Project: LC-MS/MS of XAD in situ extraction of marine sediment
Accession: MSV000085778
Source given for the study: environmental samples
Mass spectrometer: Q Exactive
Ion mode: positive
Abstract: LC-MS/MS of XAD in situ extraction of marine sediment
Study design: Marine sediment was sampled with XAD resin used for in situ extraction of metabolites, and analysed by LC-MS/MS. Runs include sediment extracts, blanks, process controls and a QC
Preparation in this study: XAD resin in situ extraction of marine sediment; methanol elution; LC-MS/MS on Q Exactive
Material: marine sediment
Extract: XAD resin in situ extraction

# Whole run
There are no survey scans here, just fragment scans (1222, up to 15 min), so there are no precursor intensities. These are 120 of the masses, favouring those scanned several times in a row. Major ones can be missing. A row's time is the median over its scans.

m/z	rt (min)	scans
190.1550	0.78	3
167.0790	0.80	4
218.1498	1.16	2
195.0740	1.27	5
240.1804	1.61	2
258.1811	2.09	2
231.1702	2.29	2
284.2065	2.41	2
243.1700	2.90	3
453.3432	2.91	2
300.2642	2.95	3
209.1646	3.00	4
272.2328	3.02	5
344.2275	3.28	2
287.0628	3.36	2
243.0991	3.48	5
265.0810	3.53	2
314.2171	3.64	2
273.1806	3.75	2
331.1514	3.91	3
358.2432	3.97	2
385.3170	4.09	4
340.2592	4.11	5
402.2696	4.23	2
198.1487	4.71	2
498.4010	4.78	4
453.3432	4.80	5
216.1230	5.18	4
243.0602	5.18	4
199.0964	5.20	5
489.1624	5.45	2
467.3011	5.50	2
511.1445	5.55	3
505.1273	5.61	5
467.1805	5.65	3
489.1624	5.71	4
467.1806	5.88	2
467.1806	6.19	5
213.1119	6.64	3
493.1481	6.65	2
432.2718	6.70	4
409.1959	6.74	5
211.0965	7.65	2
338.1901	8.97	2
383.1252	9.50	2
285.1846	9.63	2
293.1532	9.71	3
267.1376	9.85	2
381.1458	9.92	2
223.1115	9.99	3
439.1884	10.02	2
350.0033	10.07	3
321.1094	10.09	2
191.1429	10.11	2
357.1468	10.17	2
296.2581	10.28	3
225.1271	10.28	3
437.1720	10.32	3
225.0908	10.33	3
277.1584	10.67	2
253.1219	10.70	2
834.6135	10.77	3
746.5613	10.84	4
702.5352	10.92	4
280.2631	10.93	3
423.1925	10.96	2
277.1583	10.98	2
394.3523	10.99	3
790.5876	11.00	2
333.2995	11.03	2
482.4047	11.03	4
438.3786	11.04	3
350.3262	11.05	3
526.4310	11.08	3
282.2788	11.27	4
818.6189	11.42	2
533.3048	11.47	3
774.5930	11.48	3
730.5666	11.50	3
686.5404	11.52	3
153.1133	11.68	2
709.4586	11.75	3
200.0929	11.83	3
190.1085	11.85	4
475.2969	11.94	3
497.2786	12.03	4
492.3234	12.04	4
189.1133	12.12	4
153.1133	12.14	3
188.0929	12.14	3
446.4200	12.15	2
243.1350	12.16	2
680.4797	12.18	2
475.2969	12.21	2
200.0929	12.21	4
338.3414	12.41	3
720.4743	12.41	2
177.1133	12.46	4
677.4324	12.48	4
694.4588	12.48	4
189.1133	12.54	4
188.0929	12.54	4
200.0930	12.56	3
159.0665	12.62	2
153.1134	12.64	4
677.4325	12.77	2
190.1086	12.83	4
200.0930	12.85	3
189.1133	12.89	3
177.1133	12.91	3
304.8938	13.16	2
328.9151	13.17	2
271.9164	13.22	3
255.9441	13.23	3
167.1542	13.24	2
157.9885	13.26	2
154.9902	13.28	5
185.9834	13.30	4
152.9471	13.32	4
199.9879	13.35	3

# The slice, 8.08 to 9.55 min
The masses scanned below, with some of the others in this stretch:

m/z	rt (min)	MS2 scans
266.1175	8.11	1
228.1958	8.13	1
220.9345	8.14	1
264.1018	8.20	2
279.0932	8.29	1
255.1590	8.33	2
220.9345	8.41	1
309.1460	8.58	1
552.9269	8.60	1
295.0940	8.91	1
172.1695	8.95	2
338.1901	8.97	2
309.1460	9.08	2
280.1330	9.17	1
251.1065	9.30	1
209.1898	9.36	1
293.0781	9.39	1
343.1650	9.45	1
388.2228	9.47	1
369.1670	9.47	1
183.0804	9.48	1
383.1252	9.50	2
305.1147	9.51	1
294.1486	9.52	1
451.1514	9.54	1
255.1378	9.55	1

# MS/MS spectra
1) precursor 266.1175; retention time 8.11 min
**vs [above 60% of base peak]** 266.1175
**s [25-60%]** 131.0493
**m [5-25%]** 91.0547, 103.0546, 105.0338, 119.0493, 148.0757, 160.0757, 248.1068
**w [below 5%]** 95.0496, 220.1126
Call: Ion C17H16NO2+, likely [M+H]+ of C17H15NO2; structure open. Estimated probability 0.97.
Candidates for C17H15NO2 [M+H]+, with the chance of each: 18% 2-phenacyl-3,4-dihydroisoquinolin-1-one, O=C(CN1CCc2ccccc2C1=O)c1ccccc1; 12% CC1c2ccccc2C(=O)N1CC(=O)c1ccccc1 (in silico); 70% not listed
Annotated peaks: m/z 91.0547 C7H7+ (C10H9NO2 lost); m/z 103.0546 C8H7+ (C9H9NO2 lost); m/z 105.0338 C7H5O+ (C10H11NO lost); m/z 119.0493 C8H7O+ (C9H9NO lost); m/z 131.0493 C9H7O+ (C8H9NO lost); m/z 148.0757 C9H10NO+ (C8H6O lost); m/z 160.0757 C10H10NO+ (C7H6O lost); m/z 220.1126 C16H14N+ (CH2O2 lost); m/z 248.1068 C17H14NO+ (H2O lost); m/z 266.1175 C17H16NO2+ (precursor)

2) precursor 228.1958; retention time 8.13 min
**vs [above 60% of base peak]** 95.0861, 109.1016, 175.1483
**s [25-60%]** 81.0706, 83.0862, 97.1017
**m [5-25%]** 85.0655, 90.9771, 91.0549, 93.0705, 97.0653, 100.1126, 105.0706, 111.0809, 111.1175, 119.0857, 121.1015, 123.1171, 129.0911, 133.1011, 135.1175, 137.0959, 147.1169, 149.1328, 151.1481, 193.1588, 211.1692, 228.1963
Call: The ion is C13H26NO2+. Estimated probability 1.00.
Annotated peaks: m/z 81.0706 C6H9+ (C7H17NO2 lost); m/z 83.0862 C6H11+ (C7H15NO2 lost); m/z 85.0655 C5H9O+ (C8H17NO lost); m/z 91.0549 C7H7+; m/z 93.0705 C7H9+; m/z 95.0861 C7H11+ (C6H15NO2 lost); m/z 97.0653 C6H9O+ (C7H17NO lost); m/z 97.1017 C7H13+ (C6H13NO2 lost); m/z 100.1126 C6H14N+ (C7H12O2 lost); m/z 105.0706 C8H9+; m/z 109.1016 C8H13+ (C5H13NO2 lost); m/z 111.0809 C7H11O+ (C6H15NO lost); m/z 111.1175 C8H15+ (C5H11NO2 lost); m/z 119.0857 C9H11+; m/z 121.1015 C9H13+; m/z 123.1171 C9H15+ (C4H11NO2 lost); m/z 129.0911 C7H13O2+ (C6H13N lost); m/z 133.1011 C10H13+; m/z 135.1175 C10H15+; m/z 147.1169 C11H15+; m/z 149.1328 C11H17+; m/z 151.1481 C11H19+ (C2H7NO2 lost); m/z 175.1483 C13H19+ (2 H2O + NH3 lost); m/z 193.1588 C13H21O+ (H2O + NH3 lost); m/z 211.1692 C13H23O2+ (NH3 lost); m/z 228.1963 C13H26NO2+ (precursor)

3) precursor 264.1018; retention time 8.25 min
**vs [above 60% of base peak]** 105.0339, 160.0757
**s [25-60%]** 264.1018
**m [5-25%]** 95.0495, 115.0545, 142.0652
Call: Ion C17H14NO2+, likely [M+H]+ of C17H13NO2; structure open. Estimated probability 0.99.
Annotated peaks: m/z 95.0495 C6H7O+ (C11H7NO lost); m/z 105.0339 C7H5O+ (C10H9NO lost); m/z 115.0545 C9H7+ (C8H7NO2 lost); m/z 142.0652 C10H8N+ (C7H6O2 lost); m/z 160.0757 C10H10NO+ (C7H4O lost); m/z 264.1018 C17H14NO2+ (precursor)

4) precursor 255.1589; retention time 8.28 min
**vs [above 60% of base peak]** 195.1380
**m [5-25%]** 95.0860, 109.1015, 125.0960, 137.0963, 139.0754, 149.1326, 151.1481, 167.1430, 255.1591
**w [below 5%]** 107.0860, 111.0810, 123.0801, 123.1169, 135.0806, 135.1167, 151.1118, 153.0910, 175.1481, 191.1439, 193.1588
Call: Ion C14H23O4+, likely [M+H]+ of C14H22O4; structure open. Estimated probability 0.91.
Annotated peaks: m/z 95.0860 C7H11+ (C7H12O4 lost); m/z 109.1015 C8H13+ (C6H10O4 lost); m/z 125.0960 C8H13O+ (C6H10O3 lost); m/z 135.0806 C9H11O+ (C5H12O3 lost); m/z 137.0963 C9H13O+ (C5H10O3 lost); m/z 139.0754 C8H11O2+ (C6H12O2 lost); m/z 149.1326 C11H17+ (C3H6O4 lost); m/z 151.1481 C11H19+ (C3H4O4 lost); m/z 167.1430 C11H19O+ (C3H4O3 lost); m/z 195.1380 C12H19O2+ (C2H4O2 lost); m/z 255.1591 C14H23O4+ (precursor)

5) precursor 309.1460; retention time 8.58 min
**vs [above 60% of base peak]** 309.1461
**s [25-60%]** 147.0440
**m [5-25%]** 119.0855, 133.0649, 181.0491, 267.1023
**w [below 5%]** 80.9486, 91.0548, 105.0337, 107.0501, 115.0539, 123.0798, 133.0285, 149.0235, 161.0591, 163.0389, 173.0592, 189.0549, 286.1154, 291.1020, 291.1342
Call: Low-mass fragments fit 149.0235 C8H5O3+, 133.0649 C9H9O+, 119.0855 C9H11+, 91.0548 C7H7+.

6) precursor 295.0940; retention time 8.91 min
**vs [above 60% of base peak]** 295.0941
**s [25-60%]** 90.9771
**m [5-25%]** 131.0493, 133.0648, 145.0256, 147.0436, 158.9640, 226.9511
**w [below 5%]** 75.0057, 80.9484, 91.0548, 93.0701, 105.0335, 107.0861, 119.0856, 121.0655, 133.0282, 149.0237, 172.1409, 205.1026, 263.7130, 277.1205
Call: Low-mass fragments fit 133.0648 C9H9O+, 105.0335 C7H5O+, 91.0548 C7H7+.

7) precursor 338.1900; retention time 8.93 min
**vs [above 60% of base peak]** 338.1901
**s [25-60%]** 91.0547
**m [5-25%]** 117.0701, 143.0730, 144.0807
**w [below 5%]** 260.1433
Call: The ion is C25H24N+. Estimated probability 0.99.
Annotated peaks: m/z 91.0547 C7H7+; m/z 117.0701 C9H9+; m/z 143.0730 C10H9N+•; m/z 144.0807 C10H10N+ (C15H14 lost); m/z 338.1901 C25H24N+ (precursor)

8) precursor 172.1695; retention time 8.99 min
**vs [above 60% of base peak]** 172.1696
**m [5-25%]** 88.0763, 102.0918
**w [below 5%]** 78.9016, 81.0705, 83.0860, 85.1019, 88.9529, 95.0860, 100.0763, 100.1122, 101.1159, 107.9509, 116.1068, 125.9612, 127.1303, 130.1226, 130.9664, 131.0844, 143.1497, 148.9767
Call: Ion C10H22NO+, likely [M+H]+ of C10H21NO; structure open. Estimated probability 0.97.
Candidates for C10H21NO [M+H]+, with the chance of each: 12% Decanamide, CCCCCCCCCC(N)=O; 7% N,N-Dimethyloctanamide, CCCCCCCC(=O)N(C)C; 81% not listed
Annotated peaks: m/z 85.1019 C6H13+ (C4H9NO lost); m/z 88.0763 C4H10NO+ (C6H12 lost); m/z 100.1122 C6H14N+ (C4H8O lost); m/z 102.0918 C5H12NO+ (C5H10 lost); m/z 116.1068 C6H14NO+ (C4H8 lost); m/z 172.1696 C10H22NO+ (precursor)

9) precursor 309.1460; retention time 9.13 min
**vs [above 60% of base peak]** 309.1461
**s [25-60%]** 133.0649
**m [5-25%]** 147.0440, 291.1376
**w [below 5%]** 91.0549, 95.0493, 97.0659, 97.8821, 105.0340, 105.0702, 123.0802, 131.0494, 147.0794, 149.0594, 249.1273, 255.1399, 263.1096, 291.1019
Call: Losses from the precursor: H2O to 291.1376. Formula candidates: C13H26O6P+, score 0.87; C18H22NaO3+, score 0.10. The first would be C13H25O6P as [M+H]+. If C13H26O6P+: assigned product ions: 149.0594 C9H9O2+, 147.0440 C9H7O2+, 133.0649 C9H9O+, 131.0494 C9H7O+, 123.0802 C8H11O+, 105.0702 C8H9+, 105.0340 C7H5O+, 97.0659 C6H9O+, 95.0493 C6H7O+, 91.0549 C7H7+.

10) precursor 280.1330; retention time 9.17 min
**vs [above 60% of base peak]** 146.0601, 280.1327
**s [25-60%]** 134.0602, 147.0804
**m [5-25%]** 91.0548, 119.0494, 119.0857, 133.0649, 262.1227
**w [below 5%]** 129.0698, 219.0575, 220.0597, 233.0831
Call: Ion C18H18NO2+, likely [M+H]+ of C18H17NO2; structure open. Estimated probability 0.98.
Candidates for C18H17NO2 [M+H]+, with the chance of each: 31% 2-[2-(4-ethylphenyl)-2-oxoethyl]-3H-isoindol-1-one, CCc1ccc(C(=O)CN2Cc3ccccc3C2=O)cc1; 11% 2-[4-[2-(4-ethylphenyl)-2-oxoethoxy]phenyl]acetonitrile, CCc1ccc(C(=O)COc2ccc(CC#N)cc2)cc1; 58% not listed
Annotated peaks: m/z 91.0548 C7H7+ (C11H11NO2 lost); m/z 119.0494 C8H7O+ (C10H11NO lost); m/z 119.0857 C9H11+ (C9H7NO2 lost); m/z 129.0698 C10H9+ (C8H9NO2 lost); m/z 133.0649 C9H9O+ (C9H9NO lost); m/z 134.0602 C8H8NO+ (C10H10O lost); m/z 146.0601 C9H8NO+ (C9H10O lost); m/z 147.0804 C10H11O+ (C8H7NO lost); m/z 262.1227 C18H16NO+ (H2O lost); m/z 280.1327 C18H18NO2+ (precursor)

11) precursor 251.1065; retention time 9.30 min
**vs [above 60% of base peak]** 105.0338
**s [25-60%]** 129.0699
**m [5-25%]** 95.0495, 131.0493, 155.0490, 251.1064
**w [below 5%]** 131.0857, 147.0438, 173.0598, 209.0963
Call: The ion is C17H15O2+. Estimated probability 0.99.
Annotated peaks: m/z 95.0495 C6H7O+ (C11H8O lost); m/z 105.0338 C7H5O+ (C10H10O lost); m/z 129.0699 C10H9+ (C7H6O2 lost); m/z 131.0493 C9H7O+ (C8H8O lost); m/z 155.0490 C11H7O+ (C6H8O lost); m/z 209.0963 C15H13O+ (C2H2O lost); m/z 251.1064 C17H15O2+ (precursor)

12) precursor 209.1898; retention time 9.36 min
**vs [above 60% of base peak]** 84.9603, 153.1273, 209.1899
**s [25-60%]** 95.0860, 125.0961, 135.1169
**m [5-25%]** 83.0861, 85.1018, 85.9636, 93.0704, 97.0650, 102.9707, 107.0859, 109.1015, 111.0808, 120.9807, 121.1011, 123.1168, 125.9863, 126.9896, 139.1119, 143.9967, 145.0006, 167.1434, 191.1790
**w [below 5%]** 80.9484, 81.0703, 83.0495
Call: The ion is C14H25O+. Estimated probability 0.97.
Annotated peaks: m/z 81.0703 C6H9+ (C8H16O lost); m/z 83.0495 C5H7O+ (C9H18 lost); m/z 83.0861 C6H11+ (C8H14O lost); m/z 85.1018 C6H13+ (C8H12O lost); m/z 93.0704 C7H9+ (C7H16O lost); m/z 95.0860 C7H11+ (C7H14O lost); m/z 97.0650 C6H9O+ (C8H16 lost); m/z 107.0859 C8H11+ (C6H14O lost); m/z 109.1015 C8H13+ (C6H12O lost); m/z 111.0808 C7H11O+ (C7H14 lost); m/z 121.1011 C9H13+ (C5H12O lost); m/z 123.1168 C9H15+ (C5H10O lost); m/z 125.0961 C8H13O+ (C6H12 lost); m/z 135.1169 C10H15+ (C4H10O lost); m/z 139.1119 C9H15O+ (C5H10 lost); m/z 153.1273 C10H17O+ (C4H8 lost); m/z 167.1434 C11H19O+ (C3H6 lost); m/z 191.1790 C14H23+ (H2O lost); m/z 209.1899 C14H25O+ (precursor)

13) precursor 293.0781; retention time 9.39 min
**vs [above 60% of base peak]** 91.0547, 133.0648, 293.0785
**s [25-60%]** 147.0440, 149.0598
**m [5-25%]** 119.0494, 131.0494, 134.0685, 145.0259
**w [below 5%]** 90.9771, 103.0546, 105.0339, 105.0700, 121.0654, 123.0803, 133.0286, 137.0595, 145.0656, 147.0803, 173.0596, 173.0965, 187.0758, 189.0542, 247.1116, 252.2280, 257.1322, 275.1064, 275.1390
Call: Low-mass fragments fit 133.0648 C9H9O+, 123.0803 C8H11O+, 91.0547 C7H7+. Formula candidates: C16H14NaO4+, score 0.17.

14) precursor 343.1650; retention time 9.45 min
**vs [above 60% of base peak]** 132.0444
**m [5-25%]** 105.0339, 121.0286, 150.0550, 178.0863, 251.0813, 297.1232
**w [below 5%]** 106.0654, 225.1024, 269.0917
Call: [M+H]+ of C19H22N2O4; a weak lead is CCOC(=O)Nc1ccccc1Cc1ccccc1NC(=O)OCC or something close to it. Estimated probability 0.52.
Candidates for C19H22N2O4 [M+H]+, with the chance of each: 32% CCOC(=O)Nc1ccccc1Cc1ccccc1NC(=O)OCC; 26% CCOC(=O)Nc1ccc(Cc2ccc(NC(=O)OCC)cc2)cc1; 6% CCOC(=O)Nc1ccc(Cc2ccccc2NC(=O)OCC)cc1; 36% not listed
Annotated peaks: m/z 105.0339 C7H5O+; m/z 121.0286 C7H5O2+; m/z 132.0444 C8H6NO+; m/z 150.0550 C8H8NO2+ (C11H15NO2 lost); m/z 178.0863 C10H12NO2+ (C9H11NO2 lost)

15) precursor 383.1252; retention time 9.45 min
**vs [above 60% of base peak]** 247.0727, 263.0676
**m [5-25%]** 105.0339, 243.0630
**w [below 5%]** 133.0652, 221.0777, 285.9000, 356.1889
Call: Ion C23H20NaO4+, likely [M+Na]+ of C23H20O4; structure open.

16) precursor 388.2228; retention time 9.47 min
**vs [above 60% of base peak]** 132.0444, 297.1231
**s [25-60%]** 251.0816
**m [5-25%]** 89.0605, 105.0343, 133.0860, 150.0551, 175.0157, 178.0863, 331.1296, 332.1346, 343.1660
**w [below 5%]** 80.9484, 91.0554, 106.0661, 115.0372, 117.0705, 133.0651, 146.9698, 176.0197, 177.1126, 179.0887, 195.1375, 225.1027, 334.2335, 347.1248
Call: Ion C21H30N3O4+, likely [M+NH4]+ of C21H26N2O4; structure open. Some main peaks are unassigned, so the spectrum may be mixed.

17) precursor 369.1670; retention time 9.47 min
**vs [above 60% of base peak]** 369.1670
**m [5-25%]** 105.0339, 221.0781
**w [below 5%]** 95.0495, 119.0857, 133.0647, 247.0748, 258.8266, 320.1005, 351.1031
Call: Ion formula probably C20H26NaO5+. Estimated probability 0.52.
Annotated peaks: m/z 95.0495 C6H7O+; m/z 105.0339 C7H5O+; m/z 119.0857 C9H11+; m/z 133.0647 C9H9O+; m/z 221.0781 C10H14NaO4+ (C10H12O lost); m/z 369.1670 C20H26NaO5+ (precursor)

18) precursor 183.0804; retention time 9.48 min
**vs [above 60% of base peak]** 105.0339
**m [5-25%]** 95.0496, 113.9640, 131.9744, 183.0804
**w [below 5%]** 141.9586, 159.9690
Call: Benzophenone, O=C(c1ccccc1)c1ccccc1; C13H10O, [M+H]+. No standard was run. Estimated probability 0.94.
Candidates for C13H10O [M+H]+, with the chance of each: 94% Benzophenone, O=C(c1ccccc1)c1ccccc1; 6% not listed
Annotated peaks: m/z 95.0496 C6H7O+ (C7H4 lost); m/z 105.0339 C7H5O+ benzoyl; m/z 183.0804 C13H11O+ (precursor)

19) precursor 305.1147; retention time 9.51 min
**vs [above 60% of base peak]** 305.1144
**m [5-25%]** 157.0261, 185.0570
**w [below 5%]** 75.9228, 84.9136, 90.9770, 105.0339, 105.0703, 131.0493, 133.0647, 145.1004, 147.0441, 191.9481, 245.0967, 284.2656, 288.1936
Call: Low-mass fragments fit 133.0647 C9H9O+, 105.0703 C8H9+.

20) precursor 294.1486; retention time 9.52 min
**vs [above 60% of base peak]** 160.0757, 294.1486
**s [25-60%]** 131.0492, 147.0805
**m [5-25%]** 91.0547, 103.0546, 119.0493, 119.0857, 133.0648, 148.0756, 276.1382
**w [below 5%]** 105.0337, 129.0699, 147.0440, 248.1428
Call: Ion C19H20NO2+, likely [M+H]+ of C19H19NO2; structure open. Estimated probability 0.99.
Annotated peaks: m/z 91.0547 C7H7+; m/z 103.0546 C8H7+ (C11H13NO2 lost); m/z 119.0493 C8H7O+ (C11H13NO lost); m/z 119.0857 C9H11+ (C10H9NO2 lost); m/z 131.0492 C9H7O+ (C10H13NO lost); m/z 133.0648 C9H9O+ (C10H11NO lost); m/z 147.0805 C10H11O+ (C9H9NO lost); m/z 148.0756 C9H10NO+ (C10H10O lost); m/z 160.0757 C10H10NO+ (C9H10O lost); m/z 276.1382 C19H18NO+ (H2O lost); m/z 294.1486 C19H20NO2+ (precursor)

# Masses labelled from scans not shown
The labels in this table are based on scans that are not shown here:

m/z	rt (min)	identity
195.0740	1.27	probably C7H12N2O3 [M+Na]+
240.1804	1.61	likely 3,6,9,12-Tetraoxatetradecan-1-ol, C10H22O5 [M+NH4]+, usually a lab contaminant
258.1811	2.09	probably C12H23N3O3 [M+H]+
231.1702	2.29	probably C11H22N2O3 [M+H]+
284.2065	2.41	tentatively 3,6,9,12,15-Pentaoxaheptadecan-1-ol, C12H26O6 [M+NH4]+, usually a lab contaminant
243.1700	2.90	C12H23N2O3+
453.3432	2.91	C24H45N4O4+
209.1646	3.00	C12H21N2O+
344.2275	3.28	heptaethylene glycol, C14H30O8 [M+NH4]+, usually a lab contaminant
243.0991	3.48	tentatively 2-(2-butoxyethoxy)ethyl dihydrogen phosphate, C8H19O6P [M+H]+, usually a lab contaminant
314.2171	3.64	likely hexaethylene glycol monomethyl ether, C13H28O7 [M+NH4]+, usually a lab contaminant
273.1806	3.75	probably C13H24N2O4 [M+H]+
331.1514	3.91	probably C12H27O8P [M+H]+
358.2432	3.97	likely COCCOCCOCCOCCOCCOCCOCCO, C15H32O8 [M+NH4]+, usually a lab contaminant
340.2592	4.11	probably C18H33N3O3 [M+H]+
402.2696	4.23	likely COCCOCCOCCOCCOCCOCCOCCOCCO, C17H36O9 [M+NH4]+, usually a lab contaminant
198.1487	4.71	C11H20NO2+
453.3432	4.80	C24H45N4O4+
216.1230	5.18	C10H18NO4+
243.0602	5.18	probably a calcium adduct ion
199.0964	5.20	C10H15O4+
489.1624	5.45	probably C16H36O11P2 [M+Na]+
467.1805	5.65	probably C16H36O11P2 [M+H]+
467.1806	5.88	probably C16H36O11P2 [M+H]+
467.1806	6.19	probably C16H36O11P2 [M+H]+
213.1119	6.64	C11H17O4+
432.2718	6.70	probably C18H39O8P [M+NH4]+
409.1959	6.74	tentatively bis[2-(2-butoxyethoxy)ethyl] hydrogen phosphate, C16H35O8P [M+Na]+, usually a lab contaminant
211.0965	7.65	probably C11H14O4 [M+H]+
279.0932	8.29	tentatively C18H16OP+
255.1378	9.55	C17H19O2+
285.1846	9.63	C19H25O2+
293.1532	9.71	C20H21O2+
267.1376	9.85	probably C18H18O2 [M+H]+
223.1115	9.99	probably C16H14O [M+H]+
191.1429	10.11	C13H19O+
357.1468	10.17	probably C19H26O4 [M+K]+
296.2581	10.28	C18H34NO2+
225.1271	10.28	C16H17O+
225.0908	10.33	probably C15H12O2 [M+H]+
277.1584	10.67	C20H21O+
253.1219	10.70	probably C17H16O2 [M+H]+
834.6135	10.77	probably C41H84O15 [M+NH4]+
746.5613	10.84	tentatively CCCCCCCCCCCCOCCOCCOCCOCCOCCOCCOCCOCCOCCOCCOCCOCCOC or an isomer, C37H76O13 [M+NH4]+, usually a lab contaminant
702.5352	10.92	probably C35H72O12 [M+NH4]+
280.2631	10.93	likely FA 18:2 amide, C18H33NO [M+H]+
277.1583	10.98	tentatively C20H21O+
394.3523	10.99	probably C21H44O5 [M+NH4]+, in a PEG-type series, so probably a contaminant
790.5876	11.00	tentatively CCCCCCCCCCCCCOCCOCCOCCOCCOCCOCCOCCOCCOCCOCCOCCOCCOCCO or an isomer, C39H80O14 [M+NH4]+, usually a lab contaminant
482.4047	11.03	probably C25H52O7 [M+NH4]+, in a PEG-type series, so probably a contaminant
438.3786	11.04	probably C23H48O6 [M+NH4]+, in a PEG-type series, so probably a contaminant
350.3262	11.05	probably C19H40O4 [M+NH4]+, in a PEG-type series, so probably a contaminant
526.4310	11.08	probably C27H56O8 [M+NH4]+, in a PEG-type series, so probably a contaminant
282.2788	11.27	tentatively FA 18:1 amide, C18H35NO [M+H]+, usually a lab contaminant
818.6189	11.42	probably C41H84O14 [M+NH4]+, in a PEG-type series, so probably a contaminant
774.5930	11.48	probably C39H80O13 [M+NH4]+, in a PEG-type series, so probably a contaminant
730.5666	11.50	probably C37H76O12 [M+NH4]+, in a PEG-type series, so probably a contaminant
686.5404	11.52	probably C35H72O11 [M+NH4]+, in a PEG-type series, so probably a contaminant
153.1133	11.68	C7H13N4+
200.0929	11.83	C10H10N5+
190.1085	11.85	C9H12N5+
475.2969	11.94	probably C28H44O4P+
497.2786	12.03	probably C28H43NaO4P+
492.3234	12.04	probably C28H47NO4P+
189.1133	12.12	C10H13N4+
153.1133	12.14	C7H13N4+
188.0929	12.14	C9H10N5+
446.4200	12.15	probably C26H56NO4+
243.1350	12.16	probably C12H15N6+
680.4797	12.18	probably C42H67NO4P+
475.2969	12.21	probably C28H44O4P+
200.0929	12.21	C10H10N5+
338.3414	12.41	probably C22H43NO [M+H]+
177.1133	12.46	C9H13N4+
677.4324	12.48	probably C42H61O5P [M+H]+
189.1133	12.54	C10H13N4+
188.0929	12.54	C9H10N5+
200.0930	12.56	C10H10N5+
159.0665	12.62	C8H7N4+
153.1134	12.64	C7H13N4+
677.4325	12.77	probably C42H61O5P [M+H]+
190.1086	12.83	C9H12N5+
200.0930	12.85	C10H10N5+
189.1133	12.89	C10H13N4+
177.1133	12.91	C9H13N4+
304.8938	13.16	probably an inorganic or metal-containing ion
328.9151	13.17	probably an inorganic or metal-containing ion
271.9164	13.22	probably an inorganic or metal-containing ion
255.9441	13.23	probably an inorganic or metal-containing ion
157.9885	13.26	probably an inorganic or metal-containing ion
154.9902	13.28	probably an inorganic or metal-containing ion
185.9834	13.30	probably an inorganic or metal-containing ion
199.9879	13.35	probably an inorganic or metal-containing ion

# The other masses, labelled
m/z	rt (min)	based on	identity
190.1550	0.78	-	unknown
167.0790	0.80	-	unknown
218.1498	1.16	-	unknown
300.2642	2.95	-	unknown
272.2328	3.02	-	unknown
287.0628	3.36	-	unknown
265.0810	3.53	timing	probably [M+Na]+ of the molecule that gives 243.0991 (tentatively 2-(2-butoxyethoxy)ethyl dihydrogen phosphate), usually a lab contaminant
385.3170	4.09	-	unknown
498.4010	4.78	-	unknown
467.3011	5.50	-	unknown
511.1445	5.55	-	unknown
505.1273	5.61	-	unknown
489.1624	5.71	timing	probably [M+Na]+ of the molecule that gives 467.1805 (C16H36O11P2)
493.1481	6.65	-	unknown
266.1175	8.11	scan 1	probably C17H15NO2 [M+H]+
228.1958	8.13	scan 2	C13H26NO2+
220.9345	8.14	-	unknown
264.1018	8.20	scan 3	probably C17H13NO2 [M+H]+
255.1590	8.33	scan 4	probably C14H22O4 [M+H]+
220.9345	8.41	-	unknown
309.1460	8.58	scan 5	unknown
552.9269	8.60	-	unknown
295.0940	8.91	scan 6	unknown
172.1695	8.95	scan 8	probably C10H21NO [M+H]+
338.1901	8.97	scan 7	C25H24N+
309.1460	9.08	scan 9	unknown
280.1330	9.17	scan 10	probably C18H17NO2 [M+H]+
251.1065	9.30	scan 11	C17H15O2+
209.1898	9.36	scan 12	C14H25O+
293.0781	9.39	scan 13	unknown
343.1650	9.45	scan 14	tentatively CCOC(=O)Nc1ccccc1Cc1ccccc1NC(=O)OCC or an isomer, C19H22N2O4 [M+H]+, usually a lab contaminant
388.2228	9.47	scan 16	probably C21H26N2O4 [M+NH4]+ (the spectrum may be mixed)
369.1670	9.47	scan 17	tentatively C20H26NaO5+
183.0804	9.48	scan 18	Benzophenone, C13H10O [M+H]+, usually a lab contaminant
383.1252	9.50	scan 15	probably C23H20O4 [M+Na]+
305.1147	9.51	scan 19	unknown
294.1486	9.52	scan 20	probably C19H19NO2 [M+H]+
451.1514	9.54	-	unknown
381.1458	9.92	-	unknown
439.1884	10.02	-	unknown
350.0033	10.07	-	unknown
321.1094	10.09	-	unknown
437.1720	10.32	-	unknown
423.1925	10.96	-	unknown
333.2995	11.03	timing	probably [M+H]+ of the molecule that gives 350.3262 (C19H40O4), in a PEG-type series, so probably a contaminant
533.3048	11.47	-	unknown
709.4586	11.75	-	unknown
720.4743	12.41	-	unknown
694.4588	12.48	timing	probably [M+NH4]+ of the molecule that gives 677.4324 (C42H61O5P)
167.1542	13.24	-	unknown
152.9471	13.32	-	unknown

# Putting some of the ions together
- At 3.48 min, 2 masses probably come from one molecule, tentatively 2-(2-butoxyethoxy)ethyl dihydrogen phosphate (C8H19O6P), usually a lab contaminant: 243.0991 [M+H]+ and 265.0810 [M+Na]+.
- At 5.65 min, 2 masses probably come from one molecule, C16H36O11P2: 467.1805 [M+H]+ and 489.1624 [M+Na]+.
- At 11.05 min, 2 masses probably come from one molecule, C19H40O4, in a PEG-type series, so probably a contaminant: 350.3262 [M+NH4]+ and 333.2995 [M+H]+.
- At 12.48 min, 2 masses probably come from one molecule, C42H61O5P: 677.4324 [M+H]+ and 694.4588 [M+NH4]+.